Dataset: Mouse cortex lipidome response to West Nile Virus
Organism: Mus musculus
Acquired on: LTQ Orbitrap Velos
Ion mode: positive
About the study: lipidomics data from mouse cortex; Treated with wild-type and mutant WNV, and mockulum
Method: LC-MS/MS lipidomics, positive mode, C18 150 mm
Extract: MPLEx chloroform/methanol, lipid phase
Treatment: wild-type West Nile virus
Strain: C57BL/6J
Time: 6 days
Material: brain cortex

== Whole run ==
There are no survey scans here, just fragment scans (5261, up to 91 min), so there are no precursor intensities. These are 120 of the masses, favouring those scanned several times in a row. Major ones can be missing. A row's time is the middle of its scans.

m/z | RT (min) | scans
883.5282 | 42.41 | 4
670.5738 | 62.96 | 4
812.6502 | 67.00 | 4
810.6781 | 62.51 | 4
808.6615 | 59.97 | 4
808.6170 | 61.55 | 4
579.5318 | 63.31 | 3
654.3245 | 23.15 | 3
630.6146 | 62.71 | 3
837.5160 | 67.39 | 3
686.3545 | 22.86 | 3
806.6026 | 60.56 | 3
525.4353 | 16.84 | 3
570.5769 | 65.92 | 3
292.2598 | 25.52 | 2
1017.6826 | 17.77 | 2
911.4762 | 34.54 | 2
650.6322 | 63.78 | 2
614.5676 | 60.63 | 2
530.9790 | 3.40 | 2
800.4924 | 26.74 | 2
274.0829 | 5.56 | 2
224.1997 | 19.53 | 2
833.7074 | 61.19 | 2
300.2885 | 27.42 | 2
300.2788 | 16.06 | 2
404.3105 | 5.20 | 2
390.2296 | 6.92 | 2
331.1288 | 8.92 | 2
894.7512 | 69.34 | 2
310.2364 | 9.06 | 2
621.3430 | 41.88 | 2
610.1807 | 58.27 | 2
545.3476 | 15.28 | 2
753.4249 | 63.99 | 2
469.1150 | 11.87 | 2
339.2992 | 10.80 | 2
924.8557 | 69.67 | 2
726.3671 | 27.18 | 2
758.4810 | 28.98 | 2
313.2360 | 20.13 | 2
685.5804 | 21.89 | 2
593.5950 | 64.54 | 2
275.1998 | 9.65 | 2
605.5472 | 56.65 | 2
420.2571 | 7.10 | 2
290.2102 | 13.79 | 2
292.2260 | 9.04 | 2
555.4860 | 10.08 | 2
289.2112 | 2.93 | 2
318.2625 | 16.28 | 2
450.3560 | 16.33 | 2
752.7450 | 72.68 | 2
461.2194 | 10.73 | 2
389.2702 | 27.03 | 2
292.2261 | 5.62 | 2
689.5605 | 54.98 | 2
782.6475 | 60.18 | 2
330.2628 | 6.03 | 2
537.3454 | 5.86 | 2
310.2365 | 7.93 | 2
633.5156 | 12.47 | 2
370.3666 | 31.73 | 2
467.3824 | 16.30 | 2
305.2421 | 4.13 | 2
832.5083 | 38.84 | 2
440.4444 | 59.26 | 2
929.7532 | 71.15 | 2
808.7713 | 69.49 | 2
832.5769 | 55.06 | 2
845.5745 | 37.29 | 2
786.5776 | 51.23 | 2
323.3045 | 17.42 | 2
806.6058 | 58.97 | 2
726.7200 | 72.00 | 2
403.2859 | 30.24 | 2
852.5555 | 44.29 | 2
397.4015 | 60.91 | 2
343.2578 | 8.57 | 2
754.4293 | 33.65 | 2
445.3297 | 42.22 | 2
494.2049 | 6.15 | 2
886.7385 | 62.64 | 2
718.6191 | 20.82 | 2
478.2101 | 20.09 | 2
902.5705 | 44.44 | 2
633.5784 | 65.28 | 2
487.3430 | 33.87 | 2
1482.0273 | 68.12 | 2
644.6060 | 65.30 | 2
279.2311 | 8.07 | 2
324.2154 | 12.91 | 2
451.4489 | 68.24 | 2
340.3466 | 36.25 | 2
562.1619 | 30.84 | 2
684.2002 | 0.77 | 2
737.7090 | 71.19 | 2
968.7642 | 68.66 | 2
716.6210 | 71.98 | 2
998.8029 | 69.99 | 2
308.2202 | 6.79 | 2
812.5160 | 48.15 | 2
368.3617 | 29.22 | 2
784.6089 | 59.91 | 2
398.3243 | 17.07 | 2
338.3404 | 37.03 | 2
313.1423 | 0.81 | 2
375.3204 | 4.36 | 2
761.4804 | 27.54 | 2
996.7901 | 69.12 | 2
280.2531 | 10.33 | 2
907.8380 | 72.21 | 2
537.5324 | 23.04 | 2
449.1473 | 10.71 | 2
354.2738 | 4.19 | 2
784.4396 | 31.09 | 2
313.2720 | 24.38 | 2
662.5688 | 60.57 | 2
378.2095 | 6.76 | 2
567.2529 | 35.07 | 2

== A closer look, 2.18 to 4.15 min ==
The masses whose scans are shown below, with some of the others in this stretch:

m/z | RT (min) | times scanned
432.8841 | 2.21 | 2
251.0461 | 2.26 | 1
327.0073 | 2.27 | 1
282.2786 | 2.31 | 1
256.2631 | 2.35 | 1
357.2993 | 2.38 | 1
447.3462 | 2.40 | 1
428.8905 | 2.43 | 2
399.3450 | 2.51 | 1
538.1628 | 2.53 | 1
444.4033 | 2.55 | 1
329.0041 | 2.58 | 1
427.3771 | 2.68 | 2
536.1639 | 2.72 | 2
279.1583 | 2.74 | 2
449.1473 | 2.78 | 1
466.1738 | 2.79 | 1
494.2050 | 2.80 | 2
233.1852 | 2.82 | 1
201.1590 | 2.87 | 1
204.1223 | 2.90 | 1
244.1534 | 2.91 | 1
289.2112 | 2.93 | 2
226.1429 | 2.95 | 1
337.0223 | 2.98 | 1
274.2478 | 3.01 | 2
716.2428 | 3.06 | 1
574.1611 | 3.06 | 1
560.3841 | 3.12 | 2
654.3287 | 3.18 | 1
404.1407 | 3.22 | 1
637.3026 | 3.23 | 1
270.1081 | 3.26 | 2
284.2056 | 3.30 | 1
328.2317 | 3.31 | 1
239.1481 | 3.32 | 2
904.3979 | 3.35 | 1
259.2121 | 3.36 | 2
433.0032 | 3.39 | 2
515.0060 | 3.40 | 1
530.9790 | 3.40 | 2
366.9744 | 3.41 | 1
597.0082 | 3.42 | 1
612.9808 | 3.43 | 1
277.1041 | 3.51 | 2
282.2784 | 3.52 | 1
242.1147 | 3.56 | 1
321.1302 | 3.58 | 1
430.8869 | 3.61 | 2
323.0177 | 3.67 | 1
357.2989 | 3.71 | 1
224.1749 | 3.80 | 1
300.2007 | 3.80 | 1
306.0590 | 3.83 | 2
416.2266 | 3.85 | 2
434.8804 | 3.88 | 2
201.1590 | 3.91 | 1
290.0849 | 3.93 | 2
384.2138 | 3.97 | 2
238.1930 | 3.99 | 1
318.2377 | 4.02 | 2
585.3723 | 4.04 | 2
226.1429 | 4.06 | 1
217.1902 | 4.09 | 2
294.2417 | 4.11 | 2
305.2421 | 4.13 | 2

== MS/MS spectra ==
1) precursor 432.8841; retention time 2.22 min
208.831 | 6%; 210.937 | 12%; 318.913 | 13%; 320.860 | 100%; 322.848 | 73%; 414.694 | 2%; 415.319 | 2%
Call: Reads as inorganic or metal-containing ion.

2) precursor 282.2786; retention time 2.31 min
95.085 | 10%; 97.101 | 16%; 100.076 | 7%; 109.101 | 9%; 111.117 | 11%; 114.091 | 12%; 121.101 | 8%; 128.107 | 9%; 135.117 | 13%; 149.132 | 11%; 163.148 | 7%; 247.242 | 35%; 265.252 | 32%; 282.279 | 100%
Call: A weak lead: FA 18:1 amide, C18H35NO, [M+H]+.
Annotated peaks: m/z 282.279 C18H36NO+ precursor; m/z 265.252 C18H33O+ (loss of NH3); m/z 247.242 C18H31+ (loss of H2O + NH3); m/z 149.132 C11H17+; m/z 135.117 C10H15+; m/z 128.107 C7H14NO+ (loss of C11H22); m/z 121.101 C9H13+; m/z 114.091 C6H12NO+ (loss of C12H24); m/z 111.117 C8H15+ (loss of C10H21NO); m/z 109.101 C8H13+ (loss of C10H23NO); m/z 100.076 C5H10NO+ (loss of C13H26); m/z 97.101 C7H13+ (loss of C11H23NO); m/z 95.085 C7H11+ (loss of C11H25NO)

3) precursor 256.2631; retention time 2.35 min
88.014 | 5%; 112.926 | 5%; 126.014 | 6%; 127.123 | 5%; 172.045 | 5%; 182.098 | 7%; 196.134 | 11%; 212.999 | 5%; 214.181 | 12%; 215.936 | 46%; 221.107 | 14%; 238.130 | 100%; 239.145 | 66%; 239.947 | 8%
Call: Ion formula probably C16H34NO+. This scan alone may not settle the call. Much of the strong signal is not assigned to this ion.

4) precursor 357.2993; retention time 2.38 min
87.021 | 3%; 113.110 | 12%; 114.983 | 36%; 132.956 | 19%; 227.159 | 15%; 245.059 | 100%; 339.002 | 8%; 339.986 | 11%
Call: Ion formula probably C21H41O4+. This scan alone may not settle the call. Much of the strong signal is not assigned to this ion.

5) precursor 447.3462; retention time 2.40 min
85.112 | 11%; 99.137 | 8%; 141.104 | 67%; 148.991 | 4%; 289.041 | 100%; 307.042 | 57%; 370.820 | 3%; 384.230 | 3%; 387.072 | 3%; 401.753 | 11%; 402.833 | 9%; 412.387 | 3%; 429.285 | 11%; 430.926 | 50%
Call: Ion formula probably C28H47O4+. This scan alone may not settle the call. Much of the strong signal is not assigned to this ion.

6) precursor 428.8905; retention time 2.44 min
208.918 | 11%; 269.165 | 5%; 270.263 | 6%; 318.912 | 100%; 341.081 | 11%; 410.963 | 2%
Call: Ion formula C9H16Cl6O4P+; adduct and structure open. This scan alone may not settle the call.

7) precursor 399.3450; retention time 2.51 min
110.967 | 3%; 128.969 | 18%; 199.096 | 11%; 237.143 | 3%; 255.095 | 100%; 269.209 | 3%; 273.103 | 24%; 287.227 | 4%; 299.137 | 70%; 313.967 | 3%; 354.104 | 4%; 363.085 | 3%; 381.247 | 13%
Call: Ion formula C24H47O4+; adduct and structure open. This scan alone may not settle the call. Much of the strong signal is not assigned to this ion.

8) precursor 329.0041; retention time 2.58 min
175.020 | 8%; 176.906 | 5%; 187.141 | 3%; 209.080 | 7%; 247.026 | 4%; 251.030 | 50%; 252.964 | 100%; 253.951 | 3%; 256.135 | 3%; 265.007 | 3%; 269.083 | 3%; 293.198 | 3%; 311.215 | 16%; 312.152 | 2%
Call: Reads as inorganic or metal-containing ion. This scan alone may not settle the call.

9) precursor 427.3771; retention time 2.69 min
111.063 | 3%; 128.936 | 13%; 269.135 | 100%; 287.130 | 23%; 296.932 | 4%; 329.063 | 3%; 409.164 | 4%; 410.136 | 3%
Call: Ion formula C26H51O4+; adduct and structure open. This scan alone may not settle the call. Much of the strong signal is not assigned to this ion.

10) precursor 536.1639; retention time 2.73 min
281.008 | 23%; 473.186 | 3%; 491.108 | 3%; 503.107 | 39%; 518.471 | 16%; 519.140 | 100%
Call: Reads as siloxane background ion. This scan alone may not settle the call.

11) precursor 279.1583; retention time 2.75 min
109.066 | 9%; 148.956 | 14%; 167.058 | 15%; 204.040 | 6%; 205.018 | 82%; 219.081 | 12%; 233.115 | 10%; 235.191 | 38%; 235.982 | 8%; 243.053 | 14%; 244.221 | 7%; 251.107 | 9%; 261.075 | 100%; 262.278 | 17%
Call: Ion formula probably C16H23O4+. This scan alone may not settle the call. Much of the strong signal is not assigned to this ion.

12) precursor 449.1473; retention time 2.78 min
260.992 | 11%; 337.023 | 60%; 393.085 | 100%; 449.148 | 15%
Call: Ion formula probably C19H31O8P2+. This scan alone may not settle the call.
Annotated peaks: m/z 449.148 C19H31O8P2+ precursor; m/z 393.085 C15H23O8P2+ (loss of C4H8); m/z 337.023 C11H15O8P2+ (loss of C8H16); m/z 260.992 C5H11O8P2+ (loss of C14H20)
Structure candidates for C19H30O8P2 [M+H]+, most likely first: CC(C)(C)c1ccc(OP2(=O)OCC3(COP(=O)(O)OC3)CO2)c(C(C)(C)C)c1 32%; not listed 68%

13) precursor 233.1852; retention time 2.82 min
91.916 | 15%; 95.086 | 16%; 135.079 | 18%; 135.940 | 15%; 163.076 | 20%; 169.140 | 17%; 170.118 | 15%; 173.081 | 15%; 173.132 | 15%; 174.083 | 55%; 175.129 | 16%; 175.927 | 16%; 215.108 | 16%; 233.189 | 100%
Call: No confident match or formula.

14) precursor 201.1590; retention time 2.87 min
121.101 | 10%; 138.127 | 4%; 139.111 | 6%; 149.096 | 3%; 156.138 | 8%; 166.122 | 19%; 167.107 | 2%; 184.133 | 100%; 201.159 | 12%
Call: Tentatively decanediamide, NC(=O)CCCCCCCCC(N)=O or a related isomer (C10H20N2O2, [M+H]+). Class: Fatty Acyls.
Annotated peaks: m/z 201.159 C10H21N2O2+ precursor; m/z 184.133 C10H18NO2+ (loss of NH3); m/z 166.122 C10H16NO+ (loss of H2O + NH3); m/z 156.138 C9H18NO+ (loss of CH3NO); m/z 139.111 C9H15O+ (loss of CH6N2O); m/z 121.101 C9H13+
Structure candidates for C10H20N2O2 [M+H]+, most likely first: decanediamide, NC(=O)CCCCCCCCC(N)=O 38%; 2-methylnonanediamide, CC(CCCCCCC(N)=O)C(N)=O 3%; not listed 59%

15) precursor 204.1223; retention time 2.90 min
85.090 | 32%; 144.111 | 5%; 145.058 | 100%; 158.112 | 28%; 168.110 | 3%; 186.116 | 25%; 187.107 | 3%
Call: Ion formula probably C9H18NO4+. Much of the strong signal is not assigned to this ion.

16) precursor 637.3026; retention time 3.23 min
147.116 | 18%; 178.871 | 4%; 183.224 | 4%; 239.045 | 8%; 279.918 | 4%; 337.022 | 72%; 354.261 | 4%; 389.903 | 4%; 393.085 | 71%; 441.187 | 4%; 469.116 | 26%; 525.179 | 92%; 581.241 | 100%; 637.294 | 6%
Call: Ion formula probably C33H51O8P2+.
Annotated peaks: m/z 581.241 C29H43O8P2+ (loss of C4H8); m/z 525.179 C25H35O8P2+ (loss of C8H16); m/z 469.116 C21H27O8P2+ (loss of C12H24); m/z 393.085 C15H23O8P2+; m/z 337.022 C11H15O8P2+; m/z 239.045 C4H17O7P2+; m/z 147.116 C11H15+
Structure candidates for C33H50O8P2 [M+H]+, most likely first: CC(C)(C)c1ccc(OP2(=O)OCC3(CO2)COP(=O)(Oc2ccc(C(C)(C)C)cc2C(C)(C)C)OC3)c(C(C)(C)C)c1 28%; not listed 72%

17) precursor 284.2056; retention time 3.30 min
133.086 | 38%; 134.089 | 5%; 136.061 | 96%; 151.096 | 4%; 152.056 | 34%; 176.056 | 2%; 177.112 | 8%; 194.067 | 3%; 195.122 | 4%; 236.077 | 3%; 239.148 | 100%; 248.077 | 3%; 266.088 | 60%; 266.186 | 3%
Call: Ion formula probably C12H30NO6+.

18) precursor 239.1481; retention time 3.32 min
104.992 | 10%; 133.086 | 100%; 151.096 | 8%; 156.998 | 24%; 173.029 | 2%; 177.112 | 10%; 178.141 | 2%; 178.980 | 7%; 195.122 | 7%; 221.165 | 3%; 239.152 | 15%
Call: Likely pentaethylene glycol, OCCOCCOCCOCCOCCO (C10H22O6, [M+H]+).
Annotated peaks: m/z 195.122 C8H19O5+ (loss of C2H4O); m/z 177.112 C8H17O4+ from *CCOCCOCCOCCO; m/z 151.096 C6H15O4+ from *OCCOCCOCCO; m/z 133.086 C6H13O3+ from *CCOCCOCCO
Structure candidates for C10H22O6 [M+H]+, most likely first: pentaethylene glycol, OCCOCCOCCOCCOCCO 84%; not listed 16%

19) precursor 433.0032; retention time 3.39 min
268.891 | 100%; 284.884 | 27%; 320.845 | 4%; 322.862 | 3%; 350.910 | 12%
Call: Reads as inorganic or metal-containing ion.

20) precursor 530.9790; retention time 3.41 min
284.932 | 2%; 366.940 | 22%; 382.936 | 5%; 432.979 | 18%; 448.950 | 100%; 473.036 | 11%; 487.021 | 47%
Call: Reads as inorganic or metal-containing ion.

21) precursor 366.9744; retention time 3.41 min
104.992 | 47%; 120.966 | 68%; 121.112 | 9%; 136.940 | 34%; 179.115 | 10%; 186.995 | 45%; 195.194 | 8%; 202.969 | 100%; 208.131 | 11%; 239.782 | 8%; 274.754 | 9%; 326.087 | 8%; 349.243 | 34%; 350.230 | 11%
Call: Likely salt cluster ion: C8H12O8Na4K+.

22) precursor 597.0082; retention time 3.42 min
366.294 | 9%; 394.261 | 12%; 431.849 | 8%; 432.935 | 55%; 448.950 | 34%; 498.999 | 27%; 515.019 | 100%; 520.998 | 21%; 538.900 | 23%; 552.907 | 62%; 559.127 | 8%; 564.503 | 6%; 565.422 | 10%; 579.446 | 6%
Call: Likely salt cluster ion: C14H21O14Na8+. This scan alone may not settle the call.

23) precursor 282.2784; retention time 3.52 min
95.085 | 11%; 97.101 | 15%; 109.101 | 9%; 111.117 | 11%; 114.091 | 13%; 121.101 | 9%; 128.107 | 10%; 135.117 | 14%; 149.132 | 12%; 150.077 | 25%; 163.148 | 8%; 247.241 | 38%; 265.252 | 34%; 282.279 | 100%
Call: A weak lead: FA 18:1 amide, C18H35NO, [M+H]+.
Annotated peaks: m/z 282.279 C18H36NO+ precursor; m/z 265.252 C18H33O+ (loss of NH3); m/z 247.241 C18H31+ (loss of H2O + NH3); m/z 149.132 C11H17+; m/z 135.117 C10H15+; m/z 128.107 C7H14NO+ (loss of C11H22); m/z 121.101 C9H13+; m/z 114.091 C6H12NO+ (loss of C12H24); m/z 111.117 C8H15+ (loss of C10H21NO); m/z 109.101 C8H13+ (loss of C10H23NO); m/z 97.101 C7H13+ (loss of C11H23NO); m/z 95.085 C7H11+ (loss of C11H25NO)

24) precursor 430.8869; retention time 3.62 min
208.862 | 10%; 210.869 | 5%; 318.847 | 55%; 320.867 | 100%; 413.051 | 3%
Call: Reads as inorganic or metal-containing ion. This scan alone may not settle the call.

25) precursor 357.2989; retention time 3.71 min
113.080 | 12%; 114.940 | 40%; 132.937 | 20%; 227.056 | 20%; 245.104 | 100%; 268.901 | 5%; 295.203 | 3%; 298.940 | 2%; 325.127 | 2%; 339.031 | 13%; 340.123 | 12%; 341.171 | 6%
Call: Ion formula probably C21H41O4+. This scan alone may not settle the call. Much of the strong signal is not assigned to this ion.

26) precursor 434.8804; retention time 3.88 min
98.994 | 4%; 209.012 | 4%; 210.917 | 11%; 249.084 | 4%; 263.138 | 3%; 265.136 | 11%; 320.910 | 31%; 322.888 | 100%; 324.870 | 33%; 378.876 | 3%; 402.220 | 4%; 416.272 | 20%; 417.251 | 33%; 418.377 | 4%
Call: Reads as inorganic or metal-containing ion. This scan alone may not settle the call.

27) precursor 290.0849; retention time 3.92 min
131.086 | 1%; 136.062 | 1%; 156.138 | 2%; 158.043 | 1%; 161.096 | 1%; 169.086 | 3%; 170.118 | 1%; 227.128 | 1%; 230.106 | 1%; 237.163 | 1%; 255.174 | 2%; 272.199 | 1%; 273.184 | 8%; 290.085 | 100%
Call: Ion formula probably C10H13N5NaO4+. Another ion of the same compound would help confirm this.

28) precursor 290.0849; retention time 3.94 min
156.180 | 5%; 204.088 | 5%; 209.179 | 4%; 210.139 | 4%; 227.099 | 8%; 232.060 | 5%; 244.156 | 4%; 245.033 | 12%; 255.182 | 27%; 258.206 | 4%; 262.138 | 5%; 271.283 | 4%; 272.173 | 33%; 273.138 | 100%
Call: Ion formula probably C10H13N5NaO4+. Another ion of the same compound would help confirm this. Much of the strong signal is not assigned to this ion.

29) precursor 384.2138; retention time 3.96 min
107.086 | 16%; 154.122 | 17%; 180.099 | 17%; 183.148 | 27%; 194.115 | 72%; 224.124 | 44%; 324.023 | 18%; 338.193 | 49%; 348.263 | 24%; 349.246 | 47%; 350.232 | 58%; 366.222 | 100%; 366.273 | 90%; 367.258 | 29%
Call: Low-mass fragments fit 154.122 C9H16NO+, 107.086 C8H11+.

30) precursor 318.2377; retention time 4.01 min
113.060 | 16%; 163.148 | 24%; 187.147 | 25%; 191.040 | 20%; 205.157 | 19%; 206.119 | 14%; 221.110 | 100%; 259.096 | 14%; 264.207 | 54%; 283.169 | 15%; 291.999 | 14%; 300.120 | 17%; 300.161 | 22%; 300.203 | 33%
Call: Precursor loses 3 H2O to 264.207.

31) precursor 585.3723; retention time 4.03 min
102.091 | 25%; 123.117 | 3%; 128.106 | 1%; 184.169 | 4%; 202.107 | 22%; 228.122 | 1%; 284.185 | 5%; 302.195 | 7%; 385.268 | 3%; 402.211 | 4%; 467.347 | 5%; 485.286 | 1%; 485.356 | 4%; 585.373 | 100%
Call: Likely formula C30H52N2O9 ([M+H]+, ion C30H53N2O9+).
Annotated peaks: m/z 585.373 C30H53N2O9+ precursor; m/z 485.356 C26H49N2O6+ (loss of C4H4O3); m/z 485.286 C24H41N2O8+ (loss of C6H12O); m/z 467.347 C26H47N2O5+ (loss of C4H6O4); m/z 402.211 C19H32NO8+ (loss of C11H21NO); m/z 385.268 C20H37N2O5+; m/z 302.195 C15H28NO5+; m/z 284.185 C15H26NO4+; m/z 228.122 C11H18NO4+; m/z 202.107 C9H16NO4+; m/z 184.169 C11H22NO+; m/z 123.117 C9H15+; m/z 102.091 C5H12NO+

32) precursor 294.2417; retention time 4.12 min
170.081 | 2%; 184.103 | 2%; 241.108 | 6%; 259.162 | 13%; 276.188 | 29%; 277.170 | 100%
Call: Ion formula C18H32NO2+; adduct and structure open. This scan alone may not settle the call. Much of the strong signal is not assigned to this ion.

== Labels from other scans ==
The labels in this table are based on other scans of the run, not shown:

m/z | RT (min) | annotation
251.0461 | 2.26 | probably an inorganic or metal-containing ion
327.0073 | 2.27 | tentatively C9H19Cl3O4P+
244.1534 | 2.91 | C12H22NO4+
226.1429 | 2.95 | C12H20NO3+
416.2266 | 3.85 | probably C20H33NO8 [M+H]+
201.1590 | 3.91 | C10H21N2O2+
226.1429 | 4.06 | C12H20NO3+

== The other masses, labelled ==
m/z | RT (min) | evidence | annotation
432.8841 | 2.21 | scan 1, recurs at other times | probably an inorganic or metal-containing ion (perhaps background, or a peak's tail)
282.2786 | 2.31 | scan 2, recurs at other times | tentatively FA 18:1 amide, C18H35NO [M+H]+, usually a lab contaminant (perhaps background, or a peak's tail)
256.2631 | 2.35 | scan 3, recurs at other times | tentatively C16H34NO+ (the spectrum may be mixed) (perhaps background, or a peak's tail)
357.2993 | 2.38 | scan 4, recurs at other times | tentatively C21H41O4+ (the spectrum may be mixed) (perhaps background, or a peak's tail)
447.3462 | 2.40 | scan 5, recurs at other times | tentatively C28H47O4+ (the spectrum may be mixed) (perhaps background, or a peak's tail)
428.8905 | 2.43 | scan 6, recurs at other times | probably C9H16Cl6O4P+ (perhaps background, or a peak's tail)
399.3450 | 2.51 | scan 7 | probably C24H47O4+ (the spectrum may be mixed)
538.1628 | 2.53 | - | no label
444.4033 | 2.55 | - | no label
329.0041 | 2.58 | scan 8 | probably an inorganic or metal-containing ion
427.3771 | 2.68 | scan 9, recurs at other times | probably C26H51O4+ (the spectrum may be mixed) (perhaps background, or a peak's tail)
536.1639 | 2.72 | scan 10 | probably a siloxane background ion
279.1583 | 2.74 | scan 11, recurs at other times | tentatively C16H23O4+ (the spectrum may be mixed) (perhaps background, or a peak's tail)
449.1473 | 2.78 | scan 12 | tentatively C19H31O8P2+
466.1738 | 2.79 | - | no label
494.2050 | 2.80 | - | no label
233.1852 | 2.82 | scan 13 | no label
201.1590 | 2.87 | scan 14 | tentatively decanediamide or an isomer, C10H20N2O2 [M+H]+
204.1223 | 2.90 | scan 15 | tentatively C9H18NO4+ (the spectrum may be mixed)
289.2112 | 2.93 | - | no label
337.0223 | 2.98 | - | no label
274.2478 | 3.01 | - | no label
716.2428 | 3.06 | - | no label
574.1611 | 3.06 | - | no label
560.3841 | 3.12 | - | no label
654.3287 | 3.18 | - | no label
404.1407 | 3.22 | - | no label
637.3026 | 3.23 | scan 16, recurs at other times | tentatively C33H51O8P2+ (perhaps background, or a peak's tail)
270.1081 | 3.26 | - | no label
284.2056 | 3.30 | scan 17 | tentatively C12H30NO6+
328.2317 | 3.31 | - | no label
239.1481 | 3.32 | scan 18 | likely pentaethylene glycol, C10H22O6 [M+H]+, usually a lab contaminant
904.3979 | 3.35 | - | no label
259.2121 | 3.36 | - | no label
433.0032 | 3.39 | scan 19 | probably an inorganic or metal-containing ion
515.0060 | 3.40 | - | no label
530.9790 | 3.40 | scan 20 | probably an inorganic or metal-containing ion
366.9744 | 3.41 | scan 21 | probably a salt cluster ion
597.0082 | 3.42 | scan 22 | probably a salt cluster ion
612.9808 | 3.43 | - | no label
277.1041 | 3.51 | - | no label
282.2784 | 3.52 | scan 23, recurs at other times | tentatively FA 18:1 amide, C18H35NO [M+H]+, usually a lab contaminant (perhaps background, or a peak's tail)
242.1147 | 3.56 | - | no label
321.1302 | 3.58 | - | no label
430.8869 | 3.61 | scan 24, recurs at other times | probably an inorganic or metal-containing ion (perhaps background, or a peak's tail)
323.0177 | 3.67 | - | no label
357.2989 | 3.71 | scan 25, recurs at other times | tentatively C21H41O4+ (the spectrum may be mixed) (perhaps background, or a peak's tail)
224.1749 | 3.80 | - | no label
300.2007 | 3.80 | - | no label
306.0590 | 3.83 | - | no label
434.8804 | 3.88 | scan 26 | probably an inorganic or metal-containing ion
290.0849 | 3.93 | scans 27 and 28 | tentatively C10H13N5NaO4+
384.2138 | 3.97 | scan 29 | no label
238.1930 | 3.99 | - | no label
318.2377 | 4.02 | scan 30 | no label
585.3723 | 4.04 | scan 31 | probably C30H52N2O9 [M+H]+
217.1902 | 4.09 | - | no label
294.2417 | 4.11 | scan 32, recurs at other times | probably C18H32NO2+ (the spectrum may be mixed) (perhaps background, or a peak's tail)
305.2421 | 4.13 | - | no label